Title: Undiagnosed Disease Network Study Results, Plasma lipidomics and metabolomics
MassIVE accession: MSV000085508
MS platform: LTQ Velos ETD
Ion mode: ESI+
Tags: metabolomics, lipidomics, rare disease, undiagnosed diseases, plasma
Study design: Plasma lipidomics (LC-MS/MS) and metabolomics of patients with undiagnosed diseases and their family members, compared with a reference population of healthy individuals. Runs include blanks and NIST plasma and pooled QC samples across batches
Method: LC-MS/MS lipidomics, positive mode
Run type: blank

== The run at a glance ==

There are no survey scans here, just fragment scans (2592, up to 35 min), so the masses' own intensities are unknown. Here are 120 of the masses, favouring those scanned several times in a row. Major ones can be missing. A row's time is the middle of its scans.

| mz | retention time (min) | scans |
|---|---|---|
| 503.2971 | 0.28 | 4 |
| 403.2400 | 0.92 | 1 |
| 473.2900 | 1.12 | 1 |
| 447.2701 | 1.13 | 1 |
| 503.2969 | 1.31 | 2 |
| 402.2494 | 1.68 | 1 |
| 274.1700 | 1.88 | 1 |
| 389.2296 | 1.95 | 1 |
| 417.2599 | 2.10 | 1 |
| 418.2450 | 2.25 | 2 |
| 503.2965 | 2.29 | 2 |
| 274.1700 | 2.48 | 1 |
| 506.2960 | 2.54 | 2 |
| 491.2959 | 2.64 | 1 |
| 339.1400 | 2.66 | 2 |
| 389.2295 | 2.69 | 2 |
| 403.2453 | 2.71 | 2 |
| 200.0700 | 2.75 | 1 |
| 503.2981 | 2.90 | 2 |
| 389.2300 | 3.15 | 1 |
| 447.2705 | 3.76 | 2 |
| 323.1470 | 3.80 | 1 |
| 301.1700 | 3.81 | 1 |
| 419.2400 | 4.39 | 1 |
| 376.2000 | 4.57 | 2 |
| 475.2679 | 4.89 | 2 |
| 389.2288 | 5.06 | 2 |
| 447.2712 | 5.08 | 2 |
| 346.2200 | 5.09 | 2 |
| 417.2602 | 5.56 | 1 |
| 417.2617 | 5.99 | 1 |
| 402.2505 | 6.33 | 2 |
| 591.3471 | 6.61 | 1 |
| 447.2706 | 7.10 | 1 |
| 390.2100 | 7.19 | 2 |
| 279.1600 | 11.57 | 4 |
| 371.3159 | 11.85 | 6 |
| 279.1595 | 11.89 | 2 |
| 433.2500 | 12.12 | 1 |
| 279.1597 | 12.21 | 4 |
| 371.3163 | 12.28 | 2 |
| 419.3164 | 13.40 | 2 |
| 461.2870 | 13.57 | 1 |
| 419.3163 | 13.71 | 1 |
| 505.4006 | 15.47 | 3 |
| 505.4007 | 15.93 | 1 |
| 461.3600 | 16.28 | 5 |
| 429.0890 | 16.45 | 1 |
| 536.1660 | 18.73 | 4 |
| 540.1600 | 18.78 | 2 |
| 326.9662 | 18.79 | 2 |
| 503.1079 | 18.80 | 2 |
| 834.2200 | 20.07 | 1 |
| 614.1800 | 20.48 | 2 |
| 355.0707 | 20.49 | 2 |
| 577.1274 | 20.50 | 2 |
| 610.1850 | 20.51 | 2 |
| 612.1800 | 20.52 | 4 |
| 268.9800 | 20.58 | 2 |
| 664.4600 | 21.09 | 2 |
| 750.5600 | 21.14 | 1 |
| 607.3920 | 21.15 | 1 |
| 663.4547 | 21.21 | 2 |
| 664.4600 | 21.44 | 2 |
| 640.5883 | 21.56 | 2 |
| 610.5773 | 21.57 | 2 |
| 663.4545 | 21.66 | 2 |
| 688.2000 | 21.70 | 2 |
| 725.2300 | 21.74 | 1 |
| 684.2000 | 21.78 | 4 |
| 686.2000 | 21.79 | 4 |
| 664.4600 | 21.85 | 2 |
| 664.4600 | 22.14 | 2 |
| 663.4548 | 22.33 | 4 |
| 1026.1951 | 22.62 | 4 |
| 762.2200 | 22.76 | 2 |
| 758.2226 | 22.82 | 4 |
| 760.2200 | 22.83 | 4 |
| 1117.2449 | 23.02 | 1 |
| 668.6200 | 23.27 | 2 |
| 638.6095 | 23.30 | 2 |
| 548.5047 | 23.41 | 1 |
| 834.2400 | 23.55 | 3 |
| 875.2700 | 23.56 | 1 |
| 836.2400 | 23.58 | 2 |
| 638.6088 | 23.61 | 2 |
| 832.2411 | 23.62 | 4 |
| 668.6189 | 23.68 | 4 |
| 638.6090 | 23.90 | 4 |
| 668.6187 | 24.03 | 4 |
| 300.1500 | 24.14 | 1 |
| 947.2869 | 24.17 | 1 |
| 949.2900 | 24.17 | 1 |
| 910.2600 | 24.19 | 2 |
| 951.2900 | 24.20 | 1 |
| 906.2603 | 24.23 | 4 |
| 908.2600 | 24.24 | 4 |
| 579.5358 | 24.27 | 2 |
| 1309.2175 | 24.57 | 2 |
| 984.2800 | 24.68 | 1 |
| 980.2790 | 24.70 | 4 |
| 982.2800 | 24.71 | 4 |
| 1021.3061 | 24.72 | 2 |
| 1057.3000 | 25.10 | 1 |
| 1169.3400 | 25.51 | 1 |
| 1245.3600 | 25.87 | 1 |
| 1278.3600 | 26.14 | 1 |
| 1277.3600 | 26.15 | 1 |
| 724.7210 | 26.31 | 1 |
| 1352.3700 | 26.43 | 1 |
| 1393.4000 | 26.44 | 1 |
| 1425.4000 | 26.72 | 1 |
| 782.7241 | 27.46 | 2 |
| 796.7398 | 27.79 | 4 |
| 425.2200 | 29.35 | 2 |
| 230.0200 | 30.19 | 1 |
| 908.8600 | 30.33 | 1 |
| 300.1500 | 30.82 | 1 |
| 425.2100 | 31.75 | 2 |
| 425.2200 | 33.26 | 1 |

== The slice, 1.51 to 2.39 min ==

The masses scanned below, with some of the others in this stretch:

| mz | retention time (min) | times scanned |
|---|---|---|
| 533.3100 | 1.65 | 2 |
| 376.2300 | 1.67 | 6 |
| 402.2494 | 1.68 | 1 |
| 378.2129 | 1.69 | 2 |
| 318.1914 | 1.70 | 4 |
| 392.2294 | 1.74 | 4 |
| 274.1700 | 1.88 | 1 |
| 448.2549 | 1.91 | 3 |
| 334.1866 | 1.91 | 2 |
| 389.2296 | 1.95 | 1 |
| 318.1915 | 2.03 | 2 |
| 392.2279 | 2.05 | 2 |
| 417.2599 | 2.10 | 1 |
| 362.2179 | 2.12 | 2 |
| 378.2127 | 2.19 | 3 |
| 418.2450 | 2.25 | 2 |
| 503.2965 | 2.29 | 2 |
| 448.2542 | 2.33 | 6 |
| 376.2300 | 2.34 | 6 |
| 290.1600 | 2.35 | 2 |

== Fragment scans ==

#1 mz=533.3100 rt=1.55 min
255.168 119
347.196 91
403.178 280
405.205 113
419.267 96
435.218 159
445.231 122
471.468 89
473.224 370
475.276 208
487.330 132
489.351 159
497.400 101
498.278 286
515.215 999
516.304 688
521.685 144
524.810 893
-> Best ion formula, uncertain: C30H45O8+. This scan alone may not settle the call. Some main peaks are unassigned, so the spectrum may be mixed.

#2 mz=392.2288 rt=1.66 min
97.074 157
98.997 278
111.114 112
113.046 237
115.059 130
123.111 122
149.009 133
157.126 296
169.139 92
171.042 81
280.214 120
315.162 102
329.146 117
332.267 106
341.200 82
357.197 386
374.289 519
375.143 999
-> Best ion formula, uncertain: C19H30N5O4+. This scan alone may not settle the call. Some main peaks are unassigned, so the spectrum may be mixed.

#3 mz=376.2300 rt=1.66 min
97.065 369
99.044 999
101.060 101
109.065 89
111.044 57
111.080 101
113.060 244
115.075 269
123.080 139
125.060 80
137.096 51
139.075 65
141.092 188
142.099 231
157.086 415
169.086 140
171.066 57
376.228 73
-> Formula candidates: C16H35NNaO7+ 0.81. If right, neutral C16H35NO7, [M+Na]+. Assuming C16H35NNaO7+: peaks explained: 171.066 C8H11O4+, 169.086 C9H13O3+, 157.086 C8H13O3+, 141.092 C8H13O2+, 139.075 C8H11O2+, 137.096 C9H13O+, 125.060 C7H9O2+, 123.080 C8H11O+, 115.075 C6H11O2+, 113.060 C6H9O2+, 111.080 C7H11O+, 111.044 C6H7O2+, 109.065 C7H9O+, 101.060 C5H9O2+, 99.044 C5H7O2+, 97.065 C6H9O+.

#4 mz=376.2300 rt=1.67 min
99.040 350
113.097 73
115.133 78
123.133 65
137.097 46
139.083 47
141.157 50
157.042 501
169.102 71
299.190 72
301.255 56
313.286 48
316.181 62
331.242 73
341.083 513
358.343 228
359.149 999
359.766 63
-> By mass alone: 169.102 C13H13+, 113.097 C7H13O+.

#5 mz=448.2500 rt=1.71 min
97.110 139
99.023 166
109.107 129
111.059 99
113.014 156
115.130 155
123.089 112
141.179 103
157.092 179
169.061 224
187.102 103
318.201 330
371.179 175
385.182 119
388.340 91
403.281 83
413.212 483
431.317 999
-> Losses from the precursor: H2O + NH3 to 413.212. By mass alone: 169.061 C7H9N2O3+.

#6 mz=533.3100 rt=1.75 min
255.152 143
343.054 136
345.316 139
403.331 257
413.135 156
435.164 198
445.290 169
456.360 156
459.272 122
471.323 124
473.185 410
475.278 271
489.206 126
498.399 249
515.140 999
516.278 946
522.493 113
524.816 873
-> Best ion formula, uncertain: C28H46NaO8+. This scan alone may not settle the call. Some main peaks are unassigned, so the spectrum may be mixed.

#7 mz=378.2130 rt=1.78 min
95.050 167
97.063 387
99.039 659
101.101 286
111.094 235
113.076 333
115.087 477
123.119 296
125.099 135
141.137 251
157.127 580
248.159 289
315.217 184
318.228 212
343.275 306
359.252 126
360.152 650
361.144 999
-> By mass alone: 115.087 C5H11N2O+.

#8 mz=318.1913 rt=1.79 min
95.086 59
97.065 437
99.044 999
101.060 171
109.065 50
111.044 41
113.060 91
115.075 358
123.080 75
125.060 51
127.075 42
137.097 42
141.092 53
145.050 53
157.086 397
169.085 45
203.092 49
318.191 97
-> Likely formula C15H24O6 ([M+NH4]+, ion C15H28NO6+).
Peak assignments:
318.191 C15H28NO6+ (precursor)
203.092 C9H15O5+ loss of C6H13NO
169.085 C9H13O3+ loss of C6H15NO3
157.086 C8H13O3+ loss of C7H15NO3
145.050 C6H9O4+ loss of C9H19NO2
141.092 C8H13O2+ loss of C7H15NO4
137.097 C9H13O+ loss of C6H15NO5
127.075 C7H11O2+ loss of C8H17NO4
125.060 C7H9O2+ loss of C8H19NO4
123.080 C8H11O+ loss of C7H17NO5
115.075 C6H11O2+
113.060 C6H9O2+
111.044 C6H7O2+
109.065 C7H9O+
101.060 C5H9O2+
99.044 C5H7O2+
97.065 C6H9O+
95.086 C7H11+
Candidates for C15H24O6 [M+NH4]+, with the chance of each:
CC=COC1C(C2COC(C)(C)O2)OC2OC(C)(C)OC21 (11%)
something else (89%)

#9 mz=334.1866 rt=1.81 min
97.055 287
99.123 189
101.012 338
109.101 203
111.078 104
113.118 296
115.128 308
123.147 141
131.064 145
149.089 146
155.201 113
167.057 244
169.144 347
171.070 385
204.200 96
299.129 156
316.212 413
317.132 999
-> By mass alone: 167.057 C6H7N4O2+, 109.101 C8H13+.

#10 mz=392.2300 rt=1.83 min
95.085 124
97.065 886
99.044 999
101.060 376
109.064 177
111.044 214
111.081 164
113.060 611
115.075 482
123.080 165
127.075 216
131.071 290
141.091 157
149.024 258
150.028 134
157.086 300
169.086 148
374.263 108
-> Best ion formula, uncertain: C18H34NO8+.
Peak assignments:
169.086 C9H13O3+
157.086 C8H13O3+
149.024 C8H5O3+
141.091 C8H13O2+
131.071 C6H11O3+
127.075 C7H11O2+
123.080 C8H11O+
115.075 C6H11O2+
113.060 C6H9O2+
111.081 C7H11O+
111.044 C6H7O2+
109.064 C7H9O+
101.060 C5H9O2+
99.044 C5H7O2+
97.065 C6H9O+
95.085 C7H11+

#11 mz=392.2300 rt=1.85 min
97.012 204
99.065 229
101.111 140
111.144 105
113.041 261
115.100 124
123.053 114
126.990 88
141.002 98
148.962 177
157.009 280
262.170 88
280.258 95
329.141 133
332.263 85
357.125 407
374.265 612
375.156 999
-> Best ion formula, uncertain: C19H30N5O4+. This scan alone may not settle the call. Some main peaks are unassigned, so the spectrum may be mixed.

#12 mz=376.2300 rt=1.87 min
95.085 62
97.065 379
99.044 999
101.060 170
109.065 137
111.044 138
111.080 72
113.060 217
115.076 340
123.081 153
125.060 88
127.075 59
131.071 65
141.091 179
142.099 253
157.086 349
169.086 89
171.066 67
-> Formula candidates: C16H35NNaO7+ 0.77. If right, neutral C16H35NO7, [M+Na]+. Assuming C16H35NNaO7+: fragment formulas: 171.066 C8H11O4+, 169.086 C9H13O3+, 157.086 C8H13O3+, 141.091 C8H13O2+, 131.071 C6H11O3+, 127.075 C7H11O2+, 125.060 C7H9O2+, 123.081 C8H11O+, 115.076 C6H11O2+, 113.060 C6H9O2+, 111.080 C7H11O+, 111.044 C6H7O2+, 109.065 C7H9O+, 101.060 C5H9O2+, 99.044 C5H7O2+, 97.065 C6H9O+, 95.085 C7H11+.

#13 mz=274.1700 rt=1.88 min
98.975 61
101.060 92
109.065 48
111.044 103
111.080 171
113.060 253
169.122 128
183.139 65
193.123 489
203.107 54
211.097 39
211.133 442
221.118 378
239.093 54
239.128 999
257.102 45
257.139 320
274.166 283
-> By mass alone: 111.080 C7H11O+.

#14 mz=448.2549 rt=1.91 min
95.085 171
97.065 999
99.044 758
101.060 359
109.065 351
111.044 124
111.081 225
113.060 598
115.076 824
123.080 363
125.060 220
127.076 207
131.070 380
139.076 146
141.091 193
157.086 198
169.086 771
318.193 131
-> Best ion formula, uncertain: C21H38NO9+.
Peak assignments:
169.086 C9H13O3+
157.086 C8H13O3+
141.091 C8H13O2+
139.076 C8H11O2+
131.070 C6H11O3+
127.076 C7H11O2+
125.060 C7H9O2+
123.080 C8H11O+
115.076 C6H11O2+
113.060 C6H9O2+
111.081 C7H11O+
111.044 C6H7O2+
109.065 C7H9O+
101.060 C5H9O2+
99.044 C5H7O2+
97.065 C6H9O+
95.085 C7H11+

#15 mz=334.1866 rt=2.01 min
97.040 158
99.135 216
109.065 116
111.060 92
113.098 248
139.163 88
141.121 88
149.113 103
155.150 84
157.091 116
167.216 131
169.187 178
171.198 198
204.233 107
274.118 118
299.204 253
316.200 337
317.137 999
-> The ion is C15H28NO7+. This scan alone may not settle the call. Some main peaks are unassigned, so the spectrum may be mixed.

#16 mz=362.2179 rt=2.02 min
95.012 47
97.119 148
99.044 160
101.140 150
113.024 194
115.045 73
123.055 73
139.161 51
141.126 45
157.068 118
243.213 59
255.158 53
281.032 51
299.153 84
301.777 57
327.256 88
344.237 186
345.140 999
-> The ion is C17H32NO7+. This scan alone may not settle the call. Some main peaks are unassigned, so the spectrum may be mixed.

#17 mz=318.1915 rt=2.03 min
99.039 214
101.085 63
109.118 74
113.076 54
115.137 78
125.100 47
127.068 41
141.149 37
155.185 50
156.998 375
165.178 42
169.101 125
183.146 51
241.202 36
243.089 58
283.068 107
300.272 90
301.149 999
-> The ion is C15H28NO6+. This scan alone may not settle the call.

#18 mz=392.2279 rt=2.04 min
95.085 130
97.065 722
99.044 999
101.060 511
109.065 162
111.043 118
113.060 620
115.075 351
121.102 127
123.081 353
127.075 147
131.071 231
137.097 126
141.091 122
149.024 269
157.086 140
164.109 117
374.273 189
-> Best ion formula, uncertain: C18H34NO8+.
Peak assignments:
157.086 C8H13O3+
149.024 C8H5O3+
141.091 C8H13O2+
137.097 C9H13O+
131.071 C6H11O3+
127.075 C7H11O2+
123.081 C8H11O+
121.102 C9H13+
115.075 C6H11O2+
113.060 C6H9O2+
111.043 C6H7O2+
109.065 C7H9O+
101.060 C5H9O2+
99.044 C5H7O2+
97.065 C6H9O+
95.085 C7H11+

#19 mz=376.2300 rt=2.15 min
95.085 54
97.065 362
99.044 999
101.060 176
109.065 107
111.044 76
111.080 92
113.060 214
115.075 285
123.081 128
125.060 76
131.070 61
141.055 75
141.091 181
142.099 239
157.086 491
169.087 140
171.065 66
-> Formula candidates: C16H35NNaO7+ 0.78. If right, neutral C16H35NO7, [M+Na]+. Assuming C16H35NNaO7+: peaks explained: 171.065 C8H11O4+, 169.087 C9H13O3+, 157.086 C8H13O3+, 141.091 C8H13O2+, 141.055 C7H9O3+, 131.070 C6H11O3+, 125.060 C7H9O2+, 123.081 C8H11O+, 115.075 C6H11O2+, 113.060 C6H9O2+, 111.080 C7H11O+, 111.044 C6H7O2+, 109.065 C7H9O+, 101.060 C5H9O2+, 99.044 C5H7O2+, 97.065 C6H9O+, 95.085 C7H11+.

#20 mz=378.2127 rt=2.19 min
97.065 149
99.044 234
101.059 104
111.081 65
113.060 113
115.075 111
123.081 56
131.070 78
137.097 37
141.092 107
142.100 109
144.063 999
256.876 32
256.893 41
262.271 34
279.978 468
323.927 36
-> Best ion formula, uncertain: C17H32NO8+. The call may need more than this one scan.

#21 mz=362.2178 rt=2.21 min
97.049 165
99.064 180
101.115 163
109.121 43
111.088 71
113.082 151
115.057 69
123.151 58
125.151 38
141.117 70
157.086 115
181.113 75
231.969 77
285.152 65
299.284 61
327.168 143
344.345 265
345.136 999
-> The ion is C17H32NO7+. This scan alone may not settle the call. Some main peaks are unassigned, so the spectrum may be mixed.

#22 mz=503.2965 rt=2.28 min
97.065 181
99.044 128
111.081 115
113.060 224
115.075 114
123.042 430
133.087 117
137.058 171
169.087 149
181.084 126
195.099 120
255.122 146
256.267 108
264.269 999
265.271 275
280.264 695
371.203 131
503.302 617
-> By mass alone: 133.087 C6H13O3+, 115.075 C6H11O2+, 113.060 C6H9O2+, 111.081 C7H11O+, 97.065 C6H9O+.

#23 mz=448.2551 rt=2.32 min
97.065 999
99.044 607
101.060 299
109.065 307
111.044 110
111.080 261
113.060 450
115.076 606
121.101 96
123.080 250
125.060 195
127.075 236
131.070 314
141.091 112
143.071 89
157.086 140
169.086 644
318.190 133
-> Best ion formula, uncertain: C21H38NO9+.
Peak assignments:
318.190 C15H28NO6+ loss of C6H10O3
169.086 C9H13O3+
157.086 C8H13O3+
143.071 C7H11O3+
141.091 C8H13O2+
131.070 C6H11O3+
127.075 C7H11O2+
125.060 C7H9O2+
123.080 C8H11O+
121.101 C9H13+
115.076 C6H11O2+
113.060 C6H9O2+
111.080 C7H11O+
111.044 C6H7O2+
109.065 C7H9O+
101.060 C5H9O2+
99.044 C5H7O2+
97.065 C6H9O+

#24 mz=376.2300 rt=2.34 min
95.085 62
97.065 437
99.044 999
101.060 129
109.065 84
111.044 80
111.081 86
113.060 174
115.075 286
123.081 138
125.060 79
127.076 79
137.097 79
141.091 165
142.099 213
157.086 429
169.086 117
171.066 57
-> Formula candidates: C16H35NNaO7+ 0.78. If right, neutral C16H35NO7, [M+Na]+. Assuming C16H35NNaO7+: fragment formulas: 171.066 C8H11O4+, 169.086 C9H13O3+, 157.086 C8H13O3+, 141.091 C8H13O2+, 137.097 C9H13O+, 127.076 C7H11O2+, 125.060 C7H9O2+, 123.081 C8H11O+, 115.075 C6H11O2+, 113.060 C6H9O2+, 111.081 C7H11O+, 111.044 C6H7O2+, 109.065 C7H9O+, 101.060 C5H9O2+, 99.044 C5H7O2+, 97.065 C6H9O+, 95.085 C7H11+.

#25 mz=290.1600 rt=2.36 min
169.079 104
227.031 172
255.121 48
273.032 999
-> The ion is C13H24NO6+. This scan alone may not settle the call. Some main peaks are unassigned, so the spectrum may be mixed.

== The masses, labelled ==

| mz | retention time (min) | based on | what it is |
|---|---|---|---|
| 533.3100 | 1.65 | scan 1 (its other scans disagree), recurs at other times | tentatively C30H45O8+ (the spectrum may be mixed) (perhaps background, or a peak's tail) |
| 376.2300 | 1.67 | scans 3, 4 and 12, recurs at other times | not assigned (perhaps background, or a peak's tail) |
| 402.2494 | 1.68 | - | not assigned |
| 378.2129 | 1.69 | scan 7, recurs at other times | not assigned (perhaps background, or a peak's tail) |
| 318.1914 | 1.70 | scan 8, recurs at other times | probably C15H24O6 [M+NH4]+ (perhaps background, or a peak's tail) |
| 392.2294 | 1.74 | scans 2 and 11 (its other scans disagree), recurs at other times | tentatively C19H30N5O4+ (the spectrum may be mixed) (perhaps background, or a peak's tail) |
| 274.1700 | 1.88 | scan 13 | not assigned |
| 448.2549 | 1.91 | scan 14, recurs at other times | tentatively C21H38NO9+ (perhaps background, or a peak's tail) |
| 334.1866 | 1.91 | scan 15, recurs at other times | probably C15H28NO7+ (the spectrum may be mixed) (perhaps background, or a peak's tail) |
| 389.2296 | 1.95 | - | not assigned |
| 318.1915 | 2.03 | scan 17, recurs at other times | probably C15H28NO6+ (perhaps background, or a peak's tail) |
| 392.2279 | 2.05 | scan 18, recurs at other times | tentatively C18H34NO8+ (perhaps background, or a peak's tail) |
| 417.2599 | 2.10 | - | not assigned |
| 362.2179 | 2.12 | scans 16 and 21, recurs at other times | probably C17H32NO7+ (the spectrum may be mixed) (perhaps background, or a peak's tail) |
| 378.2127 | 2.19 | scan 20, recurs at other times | tentatively C17H32NO8+ (perhaps background, or a peak's tail) |
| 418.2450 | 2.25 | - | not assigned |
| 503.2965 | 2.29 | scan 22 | not assigned |
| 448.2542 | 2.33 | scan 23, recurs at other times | tentatively C21H38NO9+ (perhaps background, or a peak's tail) |
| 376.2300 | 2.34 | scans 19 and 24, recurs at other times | not assigned (perhaps background, or a peak's tail) |
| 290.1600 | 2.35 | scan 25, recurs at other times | probably C13H24NO6+ (the spectrum may be mixed) (perhaps background, or a peak's tail) |